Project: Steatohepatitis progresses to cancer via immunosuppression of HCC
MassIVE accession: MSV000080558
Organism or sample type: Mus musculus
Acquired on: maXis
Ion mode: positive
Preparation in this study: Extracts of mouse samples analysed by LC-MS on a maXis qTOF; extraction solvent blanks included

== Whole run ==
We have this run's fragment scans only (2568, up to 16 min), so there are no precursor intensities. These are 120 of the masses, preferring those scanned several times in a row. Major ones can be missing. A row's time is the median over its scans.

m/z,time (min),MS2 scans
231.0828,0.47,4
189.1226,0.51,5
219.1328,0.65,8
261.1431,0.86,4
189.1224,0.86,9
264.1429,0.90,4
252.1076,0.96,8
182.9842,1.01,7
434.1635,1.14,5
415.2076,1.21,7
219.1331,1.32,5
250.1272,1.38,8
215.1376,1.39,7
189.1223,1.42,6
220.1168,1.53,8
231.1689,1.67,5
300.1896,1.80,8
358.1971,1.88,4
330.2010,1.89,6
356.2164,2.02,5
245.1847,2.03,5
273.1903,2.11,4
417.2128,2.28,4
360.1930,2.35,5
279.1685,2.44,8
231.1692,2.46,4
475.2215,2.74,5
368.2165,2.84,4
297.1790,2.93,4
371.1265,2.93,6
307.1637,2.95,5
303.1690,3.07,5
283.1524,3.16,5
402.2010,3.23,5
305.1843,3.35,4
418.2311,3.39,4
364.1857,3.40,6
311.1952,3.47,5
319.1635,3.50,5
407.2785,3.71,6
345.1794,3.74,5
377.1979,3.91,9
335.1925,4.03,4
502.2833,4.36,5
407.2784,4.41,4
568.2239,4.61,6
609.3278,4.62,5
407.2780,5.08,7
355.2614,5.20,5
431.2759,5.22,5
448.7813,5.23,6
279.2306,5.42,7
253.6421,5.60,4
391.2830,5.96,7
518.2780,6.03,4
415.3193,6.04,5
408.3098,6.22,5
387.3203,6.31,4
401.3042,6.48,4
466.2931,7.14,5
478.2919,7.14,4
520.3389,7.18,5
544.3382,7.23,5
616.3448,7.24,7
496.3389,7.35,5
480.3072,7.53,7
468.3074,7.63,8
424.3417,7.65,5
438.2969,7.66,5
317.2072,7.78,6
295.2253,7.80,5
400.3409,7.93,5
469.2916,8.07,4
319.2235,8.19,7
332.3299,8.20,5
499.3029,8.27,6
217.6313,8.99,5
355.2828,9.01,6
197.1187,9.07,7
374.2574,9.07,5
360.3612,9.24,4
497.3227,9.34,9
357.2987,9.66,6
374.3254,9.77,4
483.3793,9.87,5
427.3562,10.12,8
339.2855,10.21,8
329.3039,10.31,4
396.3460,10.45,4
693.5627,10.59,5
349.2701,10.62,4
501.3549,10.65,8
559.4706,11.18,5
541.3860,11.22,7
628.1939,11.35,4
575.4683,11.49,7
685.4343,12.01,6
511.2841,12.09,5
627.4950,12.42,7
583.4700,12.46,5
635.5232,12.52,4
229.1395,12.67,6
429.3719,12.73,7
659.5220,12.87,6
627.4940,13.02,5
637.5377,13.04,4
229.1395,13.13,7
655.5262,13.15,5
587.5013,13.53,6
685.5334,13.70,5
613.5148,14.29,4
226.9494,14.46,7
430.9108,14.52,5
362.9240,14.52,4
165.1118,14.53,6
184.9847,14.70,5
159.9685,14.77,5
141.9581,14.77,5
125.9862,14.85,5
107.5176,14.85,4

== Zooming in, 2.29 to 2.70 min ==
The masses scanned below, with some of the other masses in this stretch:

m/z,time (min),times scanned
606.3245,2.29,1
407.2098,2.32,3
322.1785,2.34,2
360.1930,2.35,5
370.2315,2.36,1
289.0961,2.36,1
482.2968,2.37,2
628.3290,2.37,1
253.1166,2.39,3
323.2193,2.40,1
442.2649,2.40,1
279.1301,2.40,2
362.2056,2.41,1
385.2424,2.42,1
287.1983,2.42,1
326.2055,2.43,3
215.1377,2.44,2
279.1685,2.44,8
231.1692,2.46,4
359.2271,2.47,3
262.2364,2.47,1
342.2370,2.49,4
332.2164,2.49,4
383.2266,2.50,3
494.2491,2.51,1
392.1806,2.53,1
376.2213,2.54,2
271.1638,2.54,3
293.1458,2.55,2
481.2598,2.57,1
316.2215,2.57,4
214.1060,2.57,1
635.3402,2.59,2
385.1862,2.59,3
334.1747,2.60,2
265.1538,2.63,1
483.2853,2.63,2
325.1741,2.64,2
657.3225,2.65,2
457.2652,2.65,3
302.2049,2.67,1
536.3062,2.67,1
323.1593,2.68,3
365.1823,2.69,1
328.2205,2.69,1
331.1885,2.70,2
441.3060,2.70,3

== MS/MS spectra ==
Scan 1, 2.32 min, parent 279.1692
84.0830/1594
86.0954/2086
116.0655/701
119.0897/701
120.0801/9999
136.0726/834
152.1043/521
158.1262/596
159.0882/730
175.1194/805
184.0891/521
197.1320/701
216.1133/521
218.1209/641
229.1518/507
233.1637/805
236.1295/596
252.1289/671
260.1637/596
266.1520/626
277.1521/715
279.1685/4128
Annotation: Likely formula C15H22N2O3 ([M+H]+, ion C15H23N2O3+). Confidence 0.93. Likely class: Carboxylic acids and derivatives.
Peaks: m/z 279.1685 precursor; m/z 233.1637 C14H21N2O+ loss of CH2O2; m/z 120.0801 C8H10N+; m/z 86.0954 C5H12N+

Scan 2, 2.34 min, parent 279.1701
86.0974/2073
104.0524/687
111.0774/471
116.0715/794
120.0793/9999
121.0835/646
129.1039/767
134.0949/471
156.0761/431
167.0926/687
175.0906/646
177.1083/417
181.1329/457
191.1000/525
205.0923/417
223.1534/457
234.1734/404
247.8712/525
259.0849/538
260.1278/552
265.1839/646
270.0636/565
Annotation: Likely formula C15H22N2O3 ([M+H]+, ion C15H23N2O3+). Confidence 0.87. Likely class: Carboxylic acids and derivatives.
Peaks: m/z 181.1329 C10H17N2O+ loss of C5H6O2; m/z 134.0949 C9H12N+; m/z 120.0793 C8H10N+

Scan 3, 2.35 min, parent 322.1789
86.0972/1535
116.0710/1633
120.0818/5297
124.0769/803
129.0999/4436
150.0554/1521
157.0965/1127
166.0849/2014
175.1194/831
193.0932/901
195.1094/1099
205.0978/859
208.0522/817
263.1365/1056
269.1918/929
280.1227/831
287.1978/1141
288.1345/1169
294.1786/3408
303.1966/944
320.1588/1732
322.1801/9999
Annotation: Best ion formula, uncertain: C21H24NO2+.

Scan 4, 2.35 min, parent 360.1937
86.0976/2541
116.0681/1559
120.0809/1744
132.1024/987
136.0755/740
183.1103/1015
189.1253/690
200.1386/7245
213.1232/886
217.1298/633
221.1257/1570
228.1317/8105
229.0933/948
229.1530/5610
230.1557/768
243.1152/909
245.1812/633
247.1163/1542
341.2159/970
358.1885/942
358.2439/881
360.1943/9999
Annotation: Best ion formula, uncertain: C16H30N3O4S+. This scan alone may not settle the call.

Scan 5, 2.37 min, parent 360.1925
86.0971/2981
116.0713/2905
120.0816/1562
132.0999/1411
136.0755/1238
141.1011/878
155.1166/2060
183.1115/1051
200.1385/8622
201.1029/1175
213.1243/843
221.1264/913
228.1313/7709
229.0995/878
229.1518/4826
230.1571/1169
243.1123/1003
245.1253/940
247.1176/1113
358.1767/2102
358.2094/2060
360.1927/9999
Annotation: Best ion formula, uncertain: C19H26N3O4+. This scan alone may not settle the call. Confidence 0.73.
Candidates for C19H25N3O4 [M+H]+, with the chance of each: Pro-Phe-Pro, O=C(NC(Cc1ccccc1)C(=O)N1CCCC1C(=O)O)C1CCCN1, p=0.28; something else, p=0.72
Peaks: m/z 360.1927 precursor; m/z 247.1176 C14H17NO3+•; m/z 243.1123 C14H15N2O2+; m/z 229.0995 C18H13+; m/z 221.1264 C12H17N2O2+; m/z 213.1243 C10H17N2O3+; m/z 201.1029 C12H13N2O+; m/z 200.1385 C9H18N3O2+; m/z 183.1115 C9H15N2O2+; m/z 155.1166 C8H15N2O+; m/z 141.1011 C7H13N2O+; m/z 136.0755 C8H10NO+; m/z 120.0816 C8H10N+; m/z 116.0713 C5H10NO2+; m/z 86.0971 C5H12N+

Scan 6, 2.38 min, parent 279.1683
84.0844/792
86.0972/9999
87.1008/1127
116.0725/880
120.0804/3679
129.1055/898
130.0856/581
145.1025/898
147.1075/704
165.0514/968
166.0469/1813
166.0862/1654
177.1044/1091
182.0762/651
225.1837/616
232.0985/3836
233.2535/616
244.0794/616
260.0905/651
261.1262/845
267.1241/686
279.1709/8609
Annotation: Likely formula C15H22N2O3 ([M+H]+, ion C15H23N2O3+). Confidence 0.83. Likely class: Carboxylic acids and derivatives.
Candidates for C15H22N2O3 [M+H]+, with the chance of each: H-Leu-Phe-OH, CC(C)CC(N)C(=O)NC(Cc1ccccc1)C(=O)O, p=0.22; something else, p=0.78
Peaks: m/z 279.1709 precursor; m/z 166.0862 C9H12NO2+; m/z 130.0856 C6H12NO2+; m/z 120.0804 C8H10N+; m/z 86.0972 C5H12N+

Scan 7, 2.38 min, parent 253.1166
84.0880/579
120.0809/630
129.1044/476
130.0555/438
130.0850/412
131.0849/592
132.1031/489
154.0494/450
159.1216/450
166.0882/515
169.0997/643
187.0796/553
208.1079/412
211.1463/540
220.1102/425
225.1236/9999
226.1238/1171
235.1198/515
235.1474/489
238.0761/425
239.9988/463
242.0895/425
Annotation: Best ion formula, uncertain: C12H17N2O4+. Confidence 0.59.
Peaks: m/z 225.1236 C11H17N2O3+ loss of CO; m/z 154.0494 C7H8NO3+ loss of C5H9NO; m/z 131.0849 C10H11+; m/z 130.0850 C6H12NO2+; m/z 120.0809 C8H10N+

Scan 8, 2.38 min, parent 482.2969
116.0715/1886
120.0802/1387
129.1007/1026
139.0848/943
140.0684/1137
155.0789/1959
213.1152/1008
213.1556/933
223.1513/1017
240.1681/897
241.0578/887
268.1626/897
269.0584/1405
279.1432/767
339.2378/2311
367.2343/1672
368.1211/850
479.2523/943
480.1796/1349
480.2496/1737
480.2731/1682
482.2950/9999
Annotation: Likely formula C23H39N5O6 ([M+H]+, ion C23H40N5O6+). This scan alone may not settle the call. Confidence 0.75.
Peaks: m/z 482.2950 precursor; m/z 367.2343 C18H31N4O4+; m/z 339.2378 C17H31N4O3+; m/z 279.1432 C13H19N4O3+; m/z 240.1681 C12H22N3O2+; m/z 213.1152 C14H15NO+•; m/z 155.0789 C5H9N5O+•; m/z 140.0684 C5H8N4O+•; m/z 139.0848 C5H9N5+•; m/z 120.0802 C8H10N+; m/z 116.0715 C5H10NO2+

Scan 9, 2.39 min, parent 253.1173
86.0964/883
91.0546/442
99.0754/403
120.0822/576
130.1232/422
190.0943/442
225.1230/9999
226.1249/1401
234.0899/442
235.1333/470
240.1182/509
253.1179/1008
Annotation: Likely formula C12H16N2O4 ([M+H]+, ion C12H17N2O4+). Confidence 0.78.
Candidates for C12H16N2O4 [M+H]+, with the chance of each: 3,4-dimorpholin-4-ylcyclobut-3-ene-1,2-dione, O=c1c(N2CCOCC2)c(N2CCOCC2)c1=O, p=0.15; something else, p=0.85
Peaks: m/z 253.1179 precursor; m/z 225.1230 C11H17N2O3+ loss of CO; m/z 91.0546 C7H7+; m/z 86.0964 C5H12N+

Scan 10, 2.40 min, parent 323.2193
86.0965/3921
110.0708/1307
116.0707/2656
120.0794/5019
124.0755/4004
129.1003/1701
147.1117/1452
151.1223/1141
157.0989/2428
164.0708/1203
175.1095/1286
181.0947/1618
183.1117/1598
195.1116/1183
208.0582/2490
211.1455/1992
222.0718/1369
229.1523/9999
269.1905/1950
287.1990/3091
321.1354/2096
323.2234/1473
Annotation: Mass differences fit 2 H2O to 287.1990. Small ions: 151.1223 C9H15N2+, 147.1117 C6H15N2O2+, 116.0707 C5H10NO2+, 86.0965 C5H12N+. Commonly read as 86.0965 (leucine or isoleucine immonium), though other structures fit. Formula: undetermined. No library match.

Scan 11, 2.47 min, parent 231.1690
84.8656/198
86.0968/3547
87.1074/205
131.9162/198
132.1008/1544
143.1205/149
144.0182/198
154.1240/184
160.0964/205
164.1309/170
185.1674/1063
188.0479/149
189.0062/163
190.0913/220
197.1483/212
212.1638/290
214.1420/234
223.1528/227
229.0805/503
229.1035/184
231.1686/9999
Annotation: Likely formula C11H22N2O3 ([M+H]+, ion C11H23N2O3+). Confidence 0.93. Likely class: Carboxylic acids and derivatives.
Peaks: m/z 231.1686 precursor; m/z 214.1420 C11H20NO3+ loss of NH3; m/z 160.0964 C7H14NO3+ loss of C4H9N; m/z 132.1008 C6H14NO2+ loss of C5H9NO; m/z 86.0968 C5H12N+

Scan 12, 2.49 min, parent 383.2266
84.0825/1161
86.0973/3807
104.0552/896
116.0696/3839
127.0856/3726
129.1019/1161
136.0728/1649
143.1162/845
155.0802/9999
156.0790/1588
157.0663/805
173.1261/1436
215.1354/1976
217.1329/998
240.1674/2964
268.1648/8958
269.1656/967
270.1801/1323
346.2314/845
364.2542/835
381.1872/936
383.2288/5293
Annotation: Likely formula C18H30N4O5 ([M+H]+, ion C18H31N4O5+). Confidence 0.94. Likely class: Polypeptides.
Candidates for C18H30N4O5 [M+H]+, with the chance of each: CCC(C)C(NC(=O)C1CCCN1C(=O)CN)C(=O)N1CCCC1C(=O)O, p=0.15; CC(C)CC(NC(=O)C1CCCN1C(=O)CN)C(=O)N1CCCC1C(=O)O (in silico), p=0.04; something else, p=0.81
Peaks: m/z 383.2288 precursor; m/z 270.1801 C13H24N3O3+; m/z 268.1648 C13H22N3O3+; m/z 217.1329 C13H17N2O+; m/z 156.0790 C11H10N+; m/z 155.0802 C7H11N2O2+; m/z 143.1162 C7H15N2O+; m/z 129.1019 C6H13N2O+; m/z 127.0856 C6H11N2O+; m/z 116.0696 C5H10NO2+; m/z 86.0973 C5H12N+

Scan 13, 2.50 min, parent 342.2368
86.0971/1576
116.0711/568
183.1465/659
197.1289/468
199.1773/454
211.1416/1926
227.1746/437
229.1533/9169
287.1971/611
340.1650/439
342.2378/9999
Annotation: C17H31N3O4, [M+H]+: diprotin A or an isomer (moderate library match). O=C(NC(C(=O)O)C(C)CC)C1CCCN1C(=O)C(N)C(C)CC. Belongs to Organic acids and derivatives > Carboxylic acids and derivatives.
Peaks: m/z 342.2378 precursor; m/z 229.1533 C11H21N2O3+; m/z 86.0971 C5H12N+

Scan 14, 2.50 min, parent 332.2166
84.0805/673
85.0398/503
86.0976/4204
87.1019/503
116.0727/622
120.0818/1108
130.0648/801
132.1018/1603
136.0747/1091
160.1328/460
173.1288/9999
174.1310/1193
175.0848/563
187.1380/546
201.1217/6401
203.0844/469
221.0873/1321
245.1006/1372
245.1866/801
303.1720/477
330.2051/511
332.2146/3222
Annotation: Likely formula C15H29N3O5 ([M+H]+, ion C15H30N3O5+). Confidence 0.95. Likely class: Carboxylic acids and derivatives.
Candidates for C15H29N3O5 [M+H]+, with the chance of each: Ser-Leu-Leu, CC(C)CC(NC(=O)C(CC(C)C)NC(=O)C(N)CO)C(=O)O, p=0.23; Ser-Leu-Ile, CCC(C)C(NC(=O)C(CC(C)C)NC(=O)C(N)CO)C(=O)O, p=0.09; Ser-Ile-Leu, CCC(C)C(NC(=O)C(N)CO)C(=O)NC(CC(C)C)C(=O)O, p=0.07; Ser-Ile-Ile, CCC(C)C(NC(=O)C(NC(=O)C(N)CO)C(C)CC)C(=O)O, p=0.05; something else, p=0.56
Peaks: m/z 332.2146 precursor; m/z 245.1866 C12H25N2O3+ loss of C3H5NO2; m/z 201.1217 C9H17N2O3+; m/z 175.0848 C10H11N2O+; m/z 173.1288 C8H17N2O2+; m/z 160.1328 C8H18NO2+; m/z 136.0747 C8H10NO+; m/z 132.1018 C6H14NO2+; m/z 130.0648 C9H8N+; m/z 85.0398 C3H5N2O+; m/z 84.0805 C5H10N+

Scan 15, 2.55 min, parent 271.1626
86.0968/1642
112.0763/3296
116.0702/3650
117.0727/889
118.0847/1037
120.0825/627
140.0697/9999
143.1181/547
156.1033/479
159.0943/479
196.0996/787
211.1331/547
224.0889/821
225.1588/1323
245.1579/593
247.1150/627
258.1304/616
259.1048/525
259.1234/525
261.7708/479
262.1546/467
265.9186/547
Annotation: Likely formula C13H22N2O4 ([M+H]+, ion C13H23N2O4+). This scan alone may not settle the call. Confidence 0.71.
Peaks: m/z 225.1588 C12H21N2O2+ loss of CH2O2; m/z 211.1331 C12H19O3+ loss of CH4N2O; m/z 143.1181 C7H15N2O+; m/z 140.0697 C7H10NO2+; m/z 118.0847 C5H12NO2+; m/z 116.0702 C5H10NO2+; m/z 112.0763 C6H10NO+; m/z 86.0968 C5H12N+

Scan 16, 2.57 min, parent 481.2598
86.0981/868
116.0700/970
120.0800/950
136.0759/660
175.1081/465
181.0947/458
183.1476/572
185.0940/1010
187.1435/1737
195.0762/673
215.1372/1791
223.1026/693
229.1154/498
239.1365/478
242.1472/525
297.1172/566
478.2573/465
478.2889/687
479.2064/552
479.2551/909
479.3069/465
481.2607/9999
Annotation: Small ions: 136.0759 C8H10NO+, 120.0800 C8H10N+, 116.0700 C5H10NO2+. Commonly read as 136.0759 (tyrosine immonium), 120.0800 (phenylalanine immonium), though other structures fit. Formula: undetermined. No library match.

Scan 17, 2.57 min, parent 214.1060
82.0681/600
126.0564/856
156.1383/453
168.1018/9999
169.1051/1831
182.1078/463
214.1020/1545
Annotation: Likely formula C10H15NO4 ([M+H]+, ion C10H16NO4+). Confidence 0.90. Likely class: Carboxylic acids and derivatives.
Candidates for C10H15NO4 [M+H]+, with the chance of each: kainic acid, C=C(C)C1CNC(C(=O)O)C1CC(=O)O, p=0.26; CC1(C)OC(=O)CC2C(C(=O)O)NCC21, p=0.05; 2-(2,5-dioxopyrrolidin-1-yl)-4-methylpentanoic acid, CC(C)CC(C(=O)O)N1C(=O)CCC1=O, p=0.03; something else, p=0.66
Peaks: m/z 168.1018 C9H14NO2+ loss of CH2O2

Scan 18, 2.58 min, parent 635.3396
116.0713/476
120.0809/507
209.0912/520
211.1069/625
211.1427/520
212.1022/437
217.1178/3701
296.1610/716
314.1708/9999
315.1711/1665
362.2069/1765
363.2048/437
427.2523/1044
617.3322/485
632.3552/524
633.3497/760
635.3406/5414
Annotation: Likely formula C30H46N6O9 ([M+H]+, ion C30H47N6O9+). Confidence 0.71.
Peaks: m/z 635.3406 precursor; m/z 617.3322 C30H45N6O8+ loss of H2O; m/z 363.2048 C23H27N2O2+; m/z 362.2069 C19H28N3O4+; m/z 314.1708 C14H24N3O5+; m/z 212.1022 C9H14N3O3+; m/z 211.1427 C11H19N2O2+; m/z 211.1069 C10H15N2O3+; m/z 209.0912 C10H13N2O3+; m/z 120.0809 C8H10N+; m/z 116.0713 C5H10NO2+

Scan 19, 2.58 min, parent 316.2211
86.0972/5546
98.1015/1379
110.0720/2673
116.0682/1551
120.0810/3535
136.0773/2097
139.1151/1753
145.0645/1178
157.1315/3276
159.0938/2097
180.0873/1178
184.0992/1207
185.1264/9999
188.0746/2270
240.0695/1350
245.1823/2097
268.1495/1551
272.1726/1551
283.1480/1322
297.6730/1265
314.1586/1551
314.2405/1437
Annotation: Best ion formula, uncertain: C15H30N3O4+. This scan alone may not settle the call.

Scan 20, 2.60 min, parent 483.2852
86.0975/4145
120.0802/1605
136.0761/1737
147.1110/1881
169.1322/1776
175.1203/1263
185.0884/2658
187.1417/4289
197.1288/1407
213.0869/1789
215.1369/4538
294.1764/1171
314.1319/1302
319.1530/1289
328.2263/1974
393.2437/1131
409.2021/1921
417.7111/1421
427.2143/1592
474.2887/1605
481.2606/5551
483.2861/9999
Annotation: Small ions: 136.0761 C8H10NO+, 120.0802 C8H10N+. Commonly read as 136.0761 (tyrosine immonium), 120.0802 (phenylalanine immonium), though other structures fit. Formula: undetermined. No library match.

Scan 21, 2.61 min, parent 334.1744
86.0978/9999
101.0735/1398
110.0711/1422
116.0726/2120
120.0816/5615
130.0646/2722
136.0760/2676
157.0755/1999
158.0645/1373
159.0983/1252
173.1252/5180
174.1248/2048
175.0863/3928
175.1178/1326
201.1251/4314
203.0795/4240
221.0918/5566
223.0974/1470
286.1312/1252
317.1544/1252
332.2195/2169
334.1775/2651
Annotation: Likely formula C17H23N3O4 ([M+H]+, ion C17H24N3O4+). This scan alone may not settle the call. Confidence 0.75.
Peaks: m/z 334.1775 precursor; m/z 286.1312 C16H18N2O3+•; m/z 221.0918 C11H13N2O3+; m/z 203.0795 C11H11N2O2+; m/z 201.1251 C12H15N3+•; m/z 175.0863 C10H11N2O+; m/z 157.0755 C10H9N2+; m/z 136.0760 C8H10NO+; m/z 130.0646 C9H8N+; m/z 120.0816 C8H10N+; m/z 110.0711 C5H8N3+

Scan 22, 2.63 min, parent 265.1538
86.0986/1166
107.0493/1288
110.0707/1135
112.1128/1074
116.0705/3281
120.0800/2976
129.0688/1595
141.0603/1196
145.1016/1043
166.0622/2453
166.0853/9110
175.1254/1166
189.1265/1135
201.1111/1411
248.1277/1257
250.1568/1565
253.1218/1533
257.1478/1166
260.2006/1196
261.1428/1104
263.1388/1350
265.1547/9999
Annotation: Likely formula C14H20N2O3 ([M+H]+, ion C14H21N2O3+).

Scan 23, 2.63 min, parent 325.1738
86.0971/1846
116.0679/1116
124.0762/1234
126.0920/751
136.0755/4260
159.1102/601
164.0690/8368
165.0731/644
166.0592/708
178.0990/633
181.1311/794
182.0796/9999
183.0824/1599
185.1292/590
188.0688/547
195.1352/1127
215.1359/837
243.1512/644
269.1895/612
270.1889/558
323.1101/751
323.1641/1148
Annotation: Best ion formula, uncertain: C16H25N2O5+. This scan alone may not settle the call. Confidence 0.68.
Peaks: m/z 185.1292 C9H17N2O2+; m/z 182.0796 C9H12NO3+; m/z 164.0690 C9H10NO2+; m/z 136.0755 C8H10NO+; m/z 126.0920 C7H12NO+; m/z 124.0762 C7H10NO+; m/z 86.0971 C5H12N+

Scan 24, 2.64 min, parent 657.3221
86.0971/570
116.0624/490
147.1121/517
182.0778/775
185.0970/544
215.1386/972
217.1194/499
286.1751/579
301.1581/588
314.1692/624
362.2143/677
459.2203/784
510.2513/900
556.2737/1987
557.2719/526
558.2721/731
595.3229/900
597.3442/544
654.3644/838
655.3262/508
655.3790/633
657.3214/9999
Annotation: Appears at about the same time as scan 18, and the two masses fit one molecule, C30H46N6O9, as [M+H]+ there and [M+Na]+ here. The ion is then C30H46N6NaO9+.
Peaks: m/z 657.3214 precursor; m/z 595.3229 C29H44N6NaO6+ loss of CH2O3; m/z 558.2721 C25H39N6NaO7+•; m/z 147.1121 C6H15N2O2+; m/z 116.0624 C9H8+•; m/z 86.0971 C5H12N+

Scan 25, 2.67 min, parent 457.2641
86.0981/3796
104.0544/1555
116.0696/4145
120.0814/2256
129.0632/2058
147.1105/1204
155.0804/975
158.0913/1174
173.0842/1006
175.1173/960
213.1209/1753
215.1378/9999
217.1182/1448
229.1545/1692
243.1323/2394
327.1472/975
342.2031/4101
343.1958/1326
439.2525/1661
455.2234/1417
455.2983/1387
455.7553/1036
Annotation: Best ion formula, uncertain: C21H37N4O7+. Confidence 0.86.
Peaks: m/z 439.2525 C21H35N4O6+ loss of H2O; m/z 343.1958 C15H27N4O5+; m/z 342.2031 C16H28N3O5+; m/z 243.1323 C11H19N2O4+; m/z 229.1545 C11H21N2O3+; m/z 217.1182 C9H17N2O4+; m/z 215.1378 C10H19N2O3+; m/z 175.1173 C6H15N4O2+; m/z 173.0842 C11H11NO+•; m/z 158.0913 C6H12N3O2+; m/z 155.0804 C7H11N2O2+; m/z 120.0814 C8H10N+; m/z 116.0696 C5H10NO2+

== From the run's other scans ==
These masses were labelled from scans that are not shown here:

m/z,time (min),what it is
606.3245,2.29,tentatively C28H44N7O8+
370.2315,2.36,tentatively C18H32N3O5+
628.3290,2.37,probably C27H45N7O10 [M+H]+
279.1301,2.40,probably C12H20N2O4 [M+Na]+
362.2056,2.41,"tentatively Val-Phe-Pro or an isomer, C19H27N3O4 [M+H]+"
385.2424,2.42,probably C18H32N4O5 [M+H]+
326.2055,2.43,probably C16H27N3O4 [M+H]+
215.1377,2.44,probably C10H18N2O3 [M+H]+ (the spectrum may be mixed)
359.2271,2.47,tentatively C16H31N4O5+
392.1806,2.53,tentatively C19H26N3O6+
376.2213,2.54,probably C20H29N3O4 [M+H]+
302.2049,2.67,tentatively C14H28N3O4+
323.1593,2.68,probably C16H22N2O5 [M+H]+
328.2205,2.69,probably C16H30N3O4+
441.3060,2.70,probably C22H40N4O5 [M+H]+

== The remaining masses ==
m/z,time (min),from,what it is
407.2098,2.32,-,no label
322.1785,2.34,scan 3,tentatively C21H24NO2+
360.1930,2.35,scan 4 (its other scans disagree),tentatively C16H30N3O4S+
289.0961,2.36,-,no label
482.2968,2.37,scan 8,probably C23H39N5O6 [M+H]+
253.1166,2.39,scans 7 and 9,probably C12H16N2O4 [M+H]+
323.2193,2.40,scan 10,no label
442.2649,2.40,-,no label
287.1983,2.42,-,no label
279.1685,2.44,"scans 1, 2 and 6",probably C15H22N2O3 [M+H]+
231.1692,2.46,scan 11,probably C11H22N2O3 [M+H]+
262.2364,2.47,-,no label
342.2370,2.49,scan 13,"tentatively diprotin A or an isomer, C17H31N3O4 [M+H]+"
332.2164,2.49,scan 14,probably C15H29N3O5 [M+H]+
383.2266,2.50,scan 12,probably C18H30N4O5 [M+H]+
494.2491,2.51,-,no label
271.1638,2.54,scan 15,probably C13H22N2O4 [M+H]+
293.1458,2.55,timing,probably [M+Na]+ of the molecule that gives 271.1638 (C13H22N2O4)
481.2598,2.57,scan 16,no label
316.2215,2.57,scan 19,tentatively C15H30N3O4+
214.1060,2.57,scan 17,probably C10H15NO4 [M+H]+
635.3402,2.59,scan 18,probably C30H46N6O9 [M+H]+
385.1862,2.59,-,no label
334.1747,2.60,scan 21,probably C17H23N3O4 [M+H]+
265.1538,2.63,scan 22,probably C14H20N2O3 [M+H]+
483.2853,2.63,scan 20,no label
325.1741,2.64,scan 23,tentatively C16H25N2O5+
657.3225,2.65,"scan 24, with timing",probably [M+Na]+ of the molecule that gives 635.3402 (C30H46N6O9)
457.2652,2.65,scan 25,tentatively C21H37N4O7+
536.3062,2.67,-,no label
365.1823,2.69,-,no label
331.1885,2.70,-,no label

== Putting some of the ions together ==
- At 2.54 min, 2 masses probably come from one molecule, C13H22N2O4: 271.1638 [M+H]+ and 293.1458 [M+Na]+.
- At 2.59 min, 2 masses probably come from one molecule, C30H46N6O9: 635.3402 [M+H]+ and 657.3225 [M+Na]+.